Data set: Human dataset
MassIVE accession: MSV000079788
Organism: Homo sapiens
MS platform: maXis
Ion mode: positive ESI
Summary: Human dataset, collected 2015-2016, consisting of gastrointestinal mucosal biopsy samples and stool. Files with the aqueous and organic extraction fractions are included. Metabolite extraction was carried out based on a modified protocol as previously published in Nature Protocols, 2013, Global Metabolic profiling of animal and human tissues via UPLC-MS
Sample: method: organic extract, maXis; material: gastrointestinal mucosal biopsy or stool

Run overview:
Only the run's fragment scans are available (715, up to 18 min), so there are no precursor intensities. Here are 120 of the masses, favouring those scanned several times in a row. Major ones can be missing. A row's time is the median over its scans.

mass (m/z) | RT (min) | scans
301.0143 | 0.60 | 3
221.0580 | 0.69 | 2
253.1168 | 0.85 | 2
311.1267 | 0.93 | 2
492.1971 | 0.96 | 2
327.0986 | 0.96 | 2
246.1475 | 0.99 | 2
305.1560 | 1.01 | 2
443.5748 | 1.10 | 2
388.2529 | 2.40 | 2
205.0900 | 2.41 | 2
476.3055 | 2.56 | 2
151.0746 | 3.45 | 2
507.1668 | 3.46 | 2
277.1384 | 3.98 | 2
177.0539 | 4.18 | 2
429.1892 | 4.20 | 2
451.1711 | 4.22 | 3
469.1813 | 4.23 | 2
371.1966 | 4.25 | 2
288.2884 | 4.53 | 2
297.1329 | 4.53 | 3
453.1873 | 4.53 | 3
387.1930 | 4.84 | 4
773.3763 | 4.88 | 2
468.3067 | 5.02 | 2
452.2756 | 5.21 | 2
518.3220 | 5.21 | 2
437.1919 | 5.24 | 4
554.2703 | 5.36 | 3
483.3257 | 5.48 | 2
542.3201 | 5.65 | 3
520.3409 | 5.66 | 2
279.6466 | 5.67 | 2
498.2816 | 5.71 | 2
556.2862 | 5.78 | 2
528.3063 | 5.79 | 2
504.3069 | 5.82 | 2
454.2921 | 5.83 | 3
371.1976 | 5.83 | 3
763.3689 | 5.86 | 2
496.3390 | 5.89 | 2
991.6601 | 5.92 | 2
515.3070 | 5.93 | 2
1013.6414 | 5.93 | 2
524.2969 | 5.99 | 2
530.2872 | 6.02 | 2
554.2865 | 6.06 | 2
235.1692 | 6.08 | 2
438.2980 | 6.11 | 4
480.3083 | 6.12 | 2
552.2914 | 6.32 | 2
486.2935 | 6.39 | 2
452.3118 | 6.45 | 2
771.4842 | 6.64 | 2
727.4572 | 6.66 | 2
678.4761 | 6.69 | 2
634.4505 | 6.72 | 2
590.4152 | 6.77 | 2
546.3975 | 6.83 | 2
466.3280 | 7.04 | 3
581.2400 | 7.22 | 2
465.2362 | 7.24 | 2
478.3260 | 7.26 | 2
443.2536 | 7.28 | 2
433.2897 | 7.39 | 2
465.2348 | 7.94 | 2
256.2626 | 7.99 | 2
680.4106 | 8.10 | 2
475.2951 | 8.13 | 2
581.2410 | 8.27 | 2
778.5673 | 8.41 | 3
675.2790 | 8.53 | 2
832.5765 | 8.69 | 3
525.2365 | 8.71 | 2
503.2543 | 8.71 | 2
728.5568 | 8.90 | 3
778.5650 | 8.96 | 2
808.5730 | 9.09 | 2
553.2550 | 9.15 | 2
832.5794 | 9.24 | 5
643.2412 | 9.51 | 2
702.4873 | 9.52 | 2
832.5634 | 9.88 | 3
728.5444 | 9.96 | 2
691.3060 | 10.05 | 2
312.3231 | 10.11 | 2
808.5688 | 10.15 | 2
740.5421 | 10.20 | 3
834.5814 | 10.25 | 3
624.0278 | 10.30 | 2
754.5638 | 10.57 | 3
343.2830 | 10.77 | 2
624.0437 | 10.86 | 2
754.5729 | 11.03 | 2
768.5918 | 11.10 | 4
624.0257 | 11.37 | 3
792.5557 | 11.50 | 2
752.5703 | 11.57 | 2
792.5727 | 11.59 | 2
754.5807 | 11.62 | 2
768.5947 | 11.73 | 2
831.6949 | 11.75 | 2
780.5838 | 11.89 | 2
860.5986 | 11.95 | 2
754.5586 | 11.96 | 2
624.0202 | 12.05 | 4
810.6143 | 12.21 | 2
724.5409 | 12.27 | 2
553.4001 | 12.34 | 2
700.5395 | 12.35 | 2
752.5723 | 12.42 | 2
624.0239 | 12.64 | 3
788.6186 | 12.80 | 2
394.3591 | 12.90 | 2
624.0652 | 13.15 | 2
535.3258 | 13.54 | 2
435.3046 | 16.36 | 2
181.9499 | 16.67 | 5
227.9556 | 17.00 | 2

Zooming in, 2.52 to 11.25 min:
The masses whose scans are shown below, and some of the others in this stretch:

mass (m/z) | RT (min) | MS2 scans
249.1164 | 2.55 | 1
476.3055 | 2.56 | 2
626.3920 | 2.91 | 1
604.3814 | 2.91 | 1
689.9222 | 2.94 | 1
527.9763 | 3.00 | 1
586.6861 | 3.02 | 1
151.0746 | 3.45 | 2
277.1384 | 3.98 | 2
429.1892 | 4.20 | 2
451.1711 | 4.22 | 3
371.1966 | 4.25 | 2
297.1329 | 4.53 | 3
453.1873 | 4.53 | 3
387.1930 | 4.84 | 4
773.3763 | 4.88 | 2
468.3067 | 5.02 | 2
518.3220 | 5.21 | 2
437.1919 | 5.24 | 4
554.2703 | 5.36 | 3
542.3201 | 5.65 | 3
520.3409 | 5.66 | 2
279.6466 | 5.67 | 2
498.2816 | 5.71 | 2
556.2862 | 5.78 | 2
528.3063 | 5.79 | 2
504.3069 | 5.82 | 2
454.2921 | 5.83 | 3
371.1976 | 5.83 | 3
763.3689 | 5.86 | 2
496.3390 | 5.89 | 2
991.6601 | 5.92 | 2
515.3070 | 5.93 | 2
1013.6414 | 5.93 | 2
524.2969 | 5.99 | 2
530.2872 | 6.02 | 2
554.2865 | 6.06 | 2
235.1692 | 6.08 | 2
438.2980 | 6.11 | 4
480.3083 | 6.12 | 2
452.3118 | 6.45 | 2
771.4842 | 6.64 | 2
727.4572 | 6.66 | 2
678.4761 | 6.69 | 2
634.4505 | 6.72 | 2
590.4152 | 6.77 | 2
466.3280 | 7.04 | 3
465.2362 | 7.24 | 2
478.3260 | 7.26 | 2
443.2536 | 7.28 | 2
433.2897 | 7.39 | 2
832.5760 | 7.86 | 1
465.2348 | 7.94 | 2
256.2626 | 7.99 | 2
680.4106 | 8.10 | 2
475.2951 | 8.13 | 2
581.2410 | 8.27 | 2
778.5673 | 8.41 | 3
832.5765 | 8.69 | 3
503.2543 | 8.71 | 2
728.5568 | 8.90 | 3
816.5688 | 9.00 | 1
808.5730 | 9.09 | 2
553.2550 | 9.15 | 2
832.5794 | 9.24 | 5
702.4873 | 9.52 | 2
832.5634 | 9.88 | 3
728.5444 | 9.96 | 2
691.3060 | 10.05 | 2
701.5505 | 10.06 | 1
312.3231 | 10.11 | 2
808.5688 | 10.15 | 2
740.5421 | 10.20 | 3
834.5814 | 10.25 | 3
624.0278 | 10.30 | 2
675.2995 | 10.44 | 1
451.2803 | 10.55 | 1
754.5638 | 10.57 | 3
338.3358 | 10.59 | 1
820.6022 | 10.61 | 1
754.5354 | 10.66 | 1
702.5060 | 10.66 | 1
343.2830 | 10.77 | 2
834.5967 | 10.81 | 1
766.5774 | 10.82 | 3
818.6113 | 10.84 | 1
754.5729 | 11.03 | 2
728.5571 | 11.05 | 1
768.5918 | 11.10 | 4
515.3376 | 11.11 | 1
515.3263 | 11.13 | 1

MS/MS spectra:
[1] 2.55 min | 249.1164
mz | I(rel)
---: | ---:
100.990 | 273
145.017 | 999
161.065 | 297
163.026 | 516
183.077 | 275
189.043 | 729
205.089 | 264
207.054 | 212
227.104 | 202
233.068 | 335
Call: Probably not a sample metabolite as such: calcium adduct ion, CaC10H24NOCl+. (p = 0.53)

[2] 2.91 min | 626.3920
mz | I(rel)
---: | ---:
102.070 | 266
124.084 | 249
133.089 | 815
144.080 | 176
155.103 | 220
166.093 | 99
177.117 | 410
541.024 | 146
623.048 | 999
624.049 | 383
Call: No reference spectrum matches. No formula scored well. Small ions: 144.080 C10H10N+.

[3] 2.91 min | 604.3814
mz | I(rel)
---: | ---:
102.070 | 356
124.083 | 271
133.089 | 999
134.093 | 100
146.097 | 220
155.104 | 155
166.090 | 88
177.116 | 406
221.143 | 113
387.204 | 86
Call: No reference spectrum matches. No formula scored well. Small ions: 146.097 C10H12N+.

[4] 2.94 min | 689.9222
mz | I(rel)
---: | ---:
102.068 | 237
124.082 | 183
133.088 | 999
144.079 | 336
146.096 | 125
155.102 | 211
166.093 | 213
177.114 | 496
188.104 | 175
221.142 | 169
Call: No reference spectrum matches. No formula scored well. Small ions: 146.096 C10H12N+.

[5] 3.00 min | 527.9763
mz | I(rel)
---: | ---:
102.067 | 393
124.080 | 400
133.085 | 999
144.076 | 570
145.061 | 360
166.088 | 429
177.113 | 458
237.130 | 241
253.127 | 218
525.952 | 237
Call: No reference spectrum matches. No formula scored well.

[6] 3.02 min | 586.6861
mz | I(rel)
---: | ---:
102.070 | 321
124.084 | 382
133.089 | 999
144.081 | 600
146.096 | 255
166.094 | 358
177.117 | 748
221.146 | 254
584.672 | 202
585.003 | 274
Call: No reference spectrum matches. No formula scored well. Small ions: 146.096 C10H12N+, 144.081 C10H10N+.

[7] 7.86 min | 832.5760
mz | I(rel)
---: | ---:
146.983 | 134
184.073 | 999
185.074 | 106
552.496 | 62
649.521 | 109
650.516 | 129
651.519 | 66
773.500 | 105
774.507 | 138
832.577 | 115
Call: Tentative composition C46H84NNaO8P+. Another ion of the same compound would help confirm this. (p = 0.83).
Fragment ions:
  146.983 C4H4O4P+
  773.500 C43H75NaO8P+ loss of C3H9N
  774.507 C42H74NNaO8P+ loss of C4H10
  832.577 C46H84NNaO8P+ (precursor)

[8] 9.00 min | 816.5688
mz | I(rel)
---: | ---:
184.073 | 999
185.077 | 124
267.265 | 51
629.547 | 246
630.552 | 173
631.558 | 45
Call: Likely the lipid PC 36:3;O2 (C44H82NO10P, [M+H]+). (p = 0.74).
Fragment ions:
  267.265 C18H35O+
  629.547 C41H73O4+
  630.552 C37H77NO4P+

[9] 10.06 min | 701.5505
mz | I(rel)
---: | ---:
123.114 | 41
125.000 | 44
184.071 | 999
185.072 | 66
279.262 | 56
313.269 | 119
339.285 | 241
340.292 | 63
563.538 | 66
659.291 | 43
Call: C39H78N2O6P+; most likely C39H77N2O6P as [M+H]+. No structure assigned. (p = 0.85).
Fragment ions:
  125.000 C2H6O4P+
  339.285 C21H39O3+

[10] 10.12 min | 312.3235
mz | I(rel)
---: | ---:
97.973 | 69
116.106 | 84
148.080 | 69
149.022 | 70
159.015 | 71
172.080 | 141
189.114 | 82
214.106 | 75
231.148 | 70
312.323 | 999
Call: Tentative composition C20H42NO+. A better scan would help confirm this.

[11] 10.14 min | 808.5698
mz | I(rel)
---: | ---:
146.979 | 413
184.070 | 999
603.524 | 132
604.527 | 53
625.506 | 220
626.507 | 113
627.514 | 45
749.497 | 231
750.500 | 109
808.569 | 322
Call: Tentative composition C42H83NO11P+. A better scan would help confirm this. (p = 0.69).
Fragment ions:
  627.514 C37H71O7+
  749.497 C39H74O11P+ loss of C3H9N
  808.569 C42H83NO11P+ (precursor)

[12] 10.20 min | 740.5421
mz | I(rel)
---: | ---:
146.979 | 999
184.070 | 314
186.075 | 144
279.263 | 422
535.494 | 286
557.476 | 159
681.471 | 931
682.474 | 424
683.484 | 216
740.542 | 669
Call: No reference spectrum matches. No formula scored well. Neutral losses: C3H9N to 681.471.

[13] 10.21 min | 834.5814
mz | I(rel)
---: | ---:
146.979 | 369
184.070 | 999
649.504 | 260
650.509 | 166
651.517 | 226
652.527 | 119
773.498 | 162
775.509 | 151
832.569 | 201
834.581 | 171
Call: Tentative composition C44H85NO11P+. A better scan would help confirm this. (p = 0.71).
Fragment ions:
  649.504 C39H69O7+
  651.517 C39H71O7+
  775.509 C41H76O11P+ loss of C3H9N
  834.581 C44H85NO11P+ (precursor)

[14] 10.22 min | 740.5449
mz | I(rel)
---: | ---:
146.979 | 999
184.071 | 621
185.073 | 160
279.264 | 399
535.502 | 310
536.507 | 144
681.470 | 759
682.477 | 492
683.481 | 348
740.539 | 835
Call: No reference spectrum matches. No formula scored well. Neutral losses: C3H9N to 681.470.

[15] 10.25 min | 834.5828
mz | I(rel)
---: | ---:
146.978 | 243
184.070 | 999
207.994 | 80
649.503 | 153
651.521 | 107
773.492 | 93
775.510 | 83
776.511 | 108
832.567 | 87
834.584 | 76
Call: Tentative composition C44H85NO11P+. A better scan would help confirm this.

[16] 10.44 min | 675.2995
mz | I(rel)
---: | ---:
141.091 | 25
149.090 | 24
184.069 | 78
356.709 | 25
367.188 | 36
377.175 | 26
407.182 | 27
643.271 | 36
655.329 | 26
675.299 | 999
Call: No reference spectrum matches. No formula scored well. Neutral losses: CH4O to 643.271. Small ions: 141.091 C8H13O2+.

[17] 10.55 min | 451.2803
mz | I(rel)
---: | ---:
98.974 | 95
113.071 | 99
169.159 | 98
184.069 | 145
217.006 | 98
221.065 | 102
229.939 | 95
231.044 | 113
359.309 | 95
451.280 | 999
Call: Tentative composition C22H44O7P+. A better scan would help confirm this.

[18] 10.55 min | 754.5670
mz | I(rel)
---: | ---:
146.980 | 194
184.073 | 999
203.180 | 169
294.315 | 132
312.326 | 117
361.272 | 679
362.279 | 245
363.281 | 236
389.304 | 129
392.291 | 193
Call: Tentative composition C43H81NO7P+. (p = 0.72).
Fragment ions:
  203.180 C15H23+
  294.315 C20H40N+
  312.326 C20H42NO+
  361.272 C23H37O3+
  389.304 C25H41O3+

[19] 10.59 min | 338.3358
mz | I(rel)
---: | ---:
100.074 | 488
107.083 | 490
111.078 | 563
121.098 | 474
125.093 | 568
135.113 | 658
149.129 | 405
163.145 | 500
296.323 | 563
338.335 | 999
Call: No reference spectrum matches. No formula scored well. Neutral losses: C2H2O to 296.323.

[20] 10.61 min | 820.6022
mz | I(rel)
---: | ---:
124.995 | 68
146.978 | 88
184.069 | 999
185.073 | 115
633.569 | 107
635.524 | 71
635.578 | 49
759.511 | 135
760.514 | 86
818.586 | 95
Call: Tentative composition C44H87NO10P+.

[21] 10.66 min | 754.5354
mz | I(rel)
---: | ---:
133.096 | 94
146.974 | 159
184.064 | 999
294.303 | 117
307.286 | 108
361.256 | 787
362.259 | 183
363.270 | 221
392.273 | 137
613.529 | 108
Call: Tentatively the lipid PA 39:5 (C42H73O8P, [M+NH4]+).

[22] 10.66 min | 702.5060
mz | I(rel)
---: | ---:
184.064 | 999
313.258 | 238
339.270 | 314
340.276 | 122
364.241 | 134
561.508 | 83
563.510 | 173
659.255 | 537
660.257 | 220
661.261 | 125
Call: Tentative composition C38H73NO8P+. (p = 0.68)

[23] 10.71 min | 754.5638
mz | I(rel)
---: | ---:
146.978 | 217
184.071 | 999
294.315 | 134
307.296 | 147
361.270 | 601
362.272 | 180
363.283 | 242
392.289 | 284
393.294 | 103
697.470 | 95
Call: Tentative composition C43H79NO7P+. What was isolated is the M+2 isotope of that ion. (p = 0.55)

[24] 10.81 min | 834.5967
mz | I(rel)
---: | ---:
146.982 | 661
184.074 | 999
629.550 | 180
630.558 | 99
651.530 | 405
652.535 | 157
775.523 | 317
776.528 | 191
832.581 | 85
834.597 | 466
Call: C48H85NO8P+; most likely C48H84NO8P as [M+H]+. No structure assigned. A better scan would help confirm this. (p = 0.75).
Fragment ions:
  629.550 C41H73O4+
  775.523 C45H76O8P+ loss of C3H9N
  834.597 C48H85NO8P+ (precursor)

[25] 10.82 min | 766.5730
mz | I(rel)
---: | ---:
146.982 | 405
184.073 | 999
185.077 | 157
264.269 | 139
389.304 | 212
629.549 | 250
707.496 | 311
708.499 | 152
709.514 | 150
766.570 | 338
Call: Tentative composition C44H81NO7P+. (p = 0.74).
Fragment ions:
  264.269 C18H34N+
  389.304 C25H41O3+
  629.549 C41H73O4+
  707.496 C41H72O7P+ loss of C3H9N
  709.514 C41H74O7P+ loss of C3H7N
  766.570 C44H81NO7P+ (precursor)

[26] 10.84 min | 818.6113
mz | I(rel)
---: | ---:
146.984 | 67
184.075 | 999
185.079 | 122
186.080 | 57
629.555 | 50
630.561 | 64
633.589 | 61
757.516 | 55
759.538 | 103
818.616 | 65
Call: Tentative composition C48H85NO7P+. A better scan would help confirm this. (p = 0.51).
Fragment ions:
  146.984 C4H4O4P+

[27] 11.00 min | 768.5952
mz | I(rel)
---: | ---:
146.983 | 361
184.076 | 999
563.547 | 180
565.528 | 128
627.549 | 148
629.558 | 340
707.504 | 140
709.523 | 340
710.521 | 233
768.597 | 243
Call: Tentative composition C44H83NO7P+. A better scan would help confirm this. (p = 0.62).
Fragment ions:
  146.983 C4H4O4P+
  563.547 C41H71+
  565.528 C40H69O+
  629.558 C38H78O4P+

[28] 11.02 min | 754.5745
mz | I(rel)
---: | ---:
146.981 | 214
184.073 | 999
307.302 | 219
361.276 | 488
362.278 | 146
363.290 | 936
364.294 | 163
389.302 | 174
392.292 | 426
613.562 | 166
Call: Tentative composition C43H81NO7P+. (p = 0.72).
Fragment ions:
  389.302 C25H41O3+
  613.562 C38H78O3P+

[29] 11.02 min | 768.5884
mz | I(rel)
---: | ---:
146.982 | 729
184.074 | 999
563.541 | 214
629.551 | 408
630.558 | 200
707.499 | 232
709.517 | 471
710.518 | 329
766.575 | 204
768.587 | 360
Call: Tentatively the lipid PC O-36:4 (C44H82NO7P, [M+H]+). (p = 0.64).
Fragment ions:
  146.982 C4H4O4P+
  629.551 C41H73O4+
  709.517 C41H74O7P+ loss of C3H9N
  768.587 C44H83NO7P+ (precursor)

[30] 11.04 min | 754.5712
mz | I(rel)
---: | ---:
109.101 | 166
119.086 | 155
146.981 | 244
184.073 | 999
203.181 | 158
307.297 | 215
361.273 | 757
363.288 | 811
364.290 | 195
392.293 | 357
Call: Tentative composition C43H81NO7P+. (p = 0.72).
Fragment ions:
  109.101 C8H13+
  119.086 C9H11+
  307.297 C21H39O+
  361.273 C23H37O3+
  363.288 C23H39O3+

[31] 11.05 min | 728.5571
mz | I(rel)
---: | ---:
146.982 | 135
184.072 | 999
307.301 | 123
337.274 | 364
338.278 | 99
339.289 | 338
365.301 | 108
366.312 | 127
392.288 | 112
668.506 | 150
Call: Tentative composition C41H79NO7P+. (p = 0.74).
Fragment ions:
  146.982 C4H4O4P+
  339.289 C21H39O3+
  365.301 C23H41O3+
  392.288 C20H43NO4P+

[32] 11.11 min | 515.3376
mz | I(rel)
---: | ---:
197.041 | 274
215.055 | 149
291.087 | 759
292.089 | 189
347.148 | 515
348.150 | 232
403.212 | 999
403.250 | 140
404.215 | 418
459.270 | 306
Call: Tentative composition C29H48NaO6+. A better scan would help confirm this.

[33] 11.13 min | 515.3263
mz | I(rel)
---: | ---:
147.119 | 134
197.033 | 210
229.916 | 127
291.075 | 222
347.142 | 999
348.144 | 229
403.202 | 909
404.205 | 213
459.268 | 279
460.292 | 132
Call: Tentative composition C31H48O4P+. A better scan would help confirm this.

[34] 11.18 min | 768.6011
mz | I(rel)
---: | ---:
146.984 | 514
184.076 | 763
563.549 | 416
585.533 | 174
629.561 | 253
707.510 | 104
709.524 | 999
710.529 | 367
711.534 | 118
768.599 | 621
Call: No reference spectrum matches. No formula scored well. Neutral losses: C3H9N to 709.524.

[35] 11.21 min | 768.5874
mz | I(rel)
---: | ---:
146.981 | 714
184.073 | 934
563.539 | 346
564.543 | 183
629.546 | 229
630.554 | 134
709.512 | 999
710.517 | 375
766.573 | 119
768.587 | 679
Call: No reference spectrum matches. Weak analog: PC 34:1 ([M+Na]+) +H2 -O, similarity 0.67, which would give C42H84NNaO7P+. No formula scored well. Neutral losses: C3H9N to 709.512.

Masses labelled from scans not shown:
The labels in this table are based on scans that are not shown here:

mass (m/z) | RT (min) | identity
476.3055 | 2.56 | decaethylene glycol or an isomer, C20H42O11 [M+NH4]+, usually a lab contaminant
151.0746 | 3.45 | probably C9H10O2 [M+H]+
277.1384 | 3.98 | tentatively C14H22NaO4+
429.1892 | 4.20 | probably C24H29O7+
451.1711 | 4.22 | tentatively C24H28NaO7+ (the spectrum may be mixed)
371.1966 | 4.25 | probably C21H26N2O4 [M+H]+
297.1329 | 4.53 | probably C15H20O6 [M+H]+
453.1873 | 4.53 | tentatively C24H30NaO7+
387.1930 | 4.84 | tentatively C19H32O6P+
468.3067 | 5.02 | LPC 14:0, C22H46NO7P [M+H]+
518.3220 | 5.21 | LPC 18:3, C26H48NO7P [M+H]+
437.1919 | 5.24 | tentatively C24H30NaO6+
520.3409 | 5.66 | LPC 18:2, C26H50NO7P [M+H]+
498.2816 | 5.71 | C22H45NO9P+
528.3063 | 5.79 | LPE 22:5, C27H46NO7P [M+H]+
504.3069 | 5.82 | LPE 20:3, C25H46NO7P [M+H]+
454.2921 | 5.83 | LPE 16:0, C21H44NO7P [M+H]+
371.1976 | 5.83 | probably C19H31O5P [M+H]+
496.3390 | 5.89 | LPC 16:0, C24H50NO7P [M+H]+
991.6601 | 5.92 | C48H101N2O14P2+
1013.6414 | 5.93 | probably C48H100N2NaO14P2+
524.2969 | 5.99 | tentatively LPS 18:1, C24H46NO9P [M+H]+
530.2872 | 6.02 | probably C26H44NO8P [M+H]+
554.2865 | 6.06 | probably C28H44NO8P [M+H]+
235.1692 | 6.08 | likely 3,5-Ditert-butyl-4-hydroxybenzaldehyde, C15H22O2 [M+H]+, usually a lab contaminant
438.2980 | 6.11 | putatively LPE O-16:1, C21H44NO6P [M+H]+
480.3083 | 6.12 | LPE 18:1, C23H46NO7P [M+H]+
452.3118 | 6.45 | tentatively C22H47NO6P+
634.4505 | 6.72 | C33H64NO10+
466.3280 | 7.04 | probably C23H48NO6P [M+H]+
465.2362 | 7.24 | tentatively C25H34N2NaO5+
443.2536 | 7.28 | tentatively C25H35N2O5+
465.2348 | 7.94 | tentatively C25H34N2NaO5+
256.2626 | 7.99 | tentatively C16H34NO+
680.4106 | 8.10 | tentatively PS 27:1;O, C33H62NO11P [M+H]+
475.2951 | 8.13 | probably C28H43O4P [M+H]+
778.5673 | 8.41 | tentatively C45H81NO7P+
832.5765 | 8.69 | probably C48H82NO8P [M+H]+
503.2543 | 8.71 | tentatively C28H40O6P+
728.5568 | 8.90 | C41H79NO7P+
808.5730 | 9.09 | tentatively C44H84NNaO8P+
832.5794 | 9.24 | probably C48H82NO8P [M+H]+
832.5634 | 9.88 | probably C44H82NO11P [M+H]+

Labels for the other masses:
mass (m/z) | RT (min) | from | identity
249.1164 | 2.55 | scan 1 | probably a calcium adduct ion
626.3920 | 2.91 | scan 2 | unassigned
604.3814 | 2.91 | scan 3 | unassigned
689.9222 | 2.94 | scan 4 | unassigned
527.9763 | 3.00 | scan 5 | unassigned
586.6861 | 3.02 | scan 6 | unassigned
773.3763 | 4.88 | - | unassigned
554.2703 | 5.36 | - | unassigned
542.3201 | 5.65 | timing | probably [M+Na]+ of the molecule that gives 520.3409 (LPC 18:2)
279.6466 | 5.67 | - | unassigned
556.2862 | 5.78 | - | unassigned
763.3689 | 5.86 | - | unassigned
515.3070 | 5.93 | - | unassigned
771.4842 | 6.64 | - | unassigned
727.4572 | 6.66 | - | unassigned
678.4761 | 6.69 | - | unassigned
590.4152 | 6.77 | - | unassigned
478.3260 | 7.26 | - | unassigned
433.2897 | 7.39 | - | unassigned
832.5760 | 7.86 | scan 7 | tentatively C46H84NNaO8P+
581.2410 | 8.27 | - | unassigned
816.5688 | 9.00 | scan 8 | likely PC 36:3;O2, C44H82NO10P [M+H]+
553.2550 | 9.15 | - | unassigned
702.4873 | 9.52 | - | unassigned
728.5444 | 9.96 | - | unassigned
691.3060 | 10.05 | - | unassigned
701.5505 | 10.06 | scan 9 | probably C39H77N2O6P [M+H]+
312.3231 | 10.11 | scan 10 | tentatively C20H42NO+
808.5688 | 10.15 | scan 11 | tentatively C42H83NO11P+
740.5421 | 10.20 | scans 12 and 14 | unassigned
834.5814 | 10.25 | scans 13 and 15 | tentatively C44H85NO11P+
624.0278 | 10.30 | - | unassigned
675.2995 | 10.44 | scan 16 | unassigned
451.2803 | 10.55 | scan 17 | tentatively C22H44O7P+
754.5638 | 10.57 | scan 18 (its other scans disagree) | tentatively C43H81NO7P+
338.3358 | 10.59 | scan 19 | unassigned
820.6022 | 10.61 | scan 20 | tentatively C44H87NO10P+
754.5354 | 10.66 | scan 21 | tentatively PA 39:5, C42H73O8P [M+NH4]+
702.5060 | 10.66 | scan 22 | tentatively C38H73NO8P+
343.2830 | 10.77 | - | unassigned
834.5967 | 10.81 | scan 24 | probably C48H84NO8P [M+H]+
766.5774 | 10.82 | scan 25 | tentatively C44H81NO7P+
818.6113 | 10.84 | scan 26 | tentatively C48H85NO7P+
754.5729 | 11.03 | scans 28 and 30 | tentatively C43H81NO7P+
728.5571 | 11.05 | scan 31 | tentatively C41H79NO7P+
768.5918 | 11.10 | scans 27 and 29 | tentatively PC O-36:4, C44H82NO7P [M+H]+
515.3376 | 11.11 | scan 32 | tentatively C29H48NaO6+
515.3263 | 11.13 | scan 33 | tentatively C31H48O4P+

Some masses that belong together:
- At 5.66 min, 2 masses probably come from one molecule, LPC 18:2 (C26H50NO7P): 520.3409 [M+H]+ and 542.3201 [M+Na]+.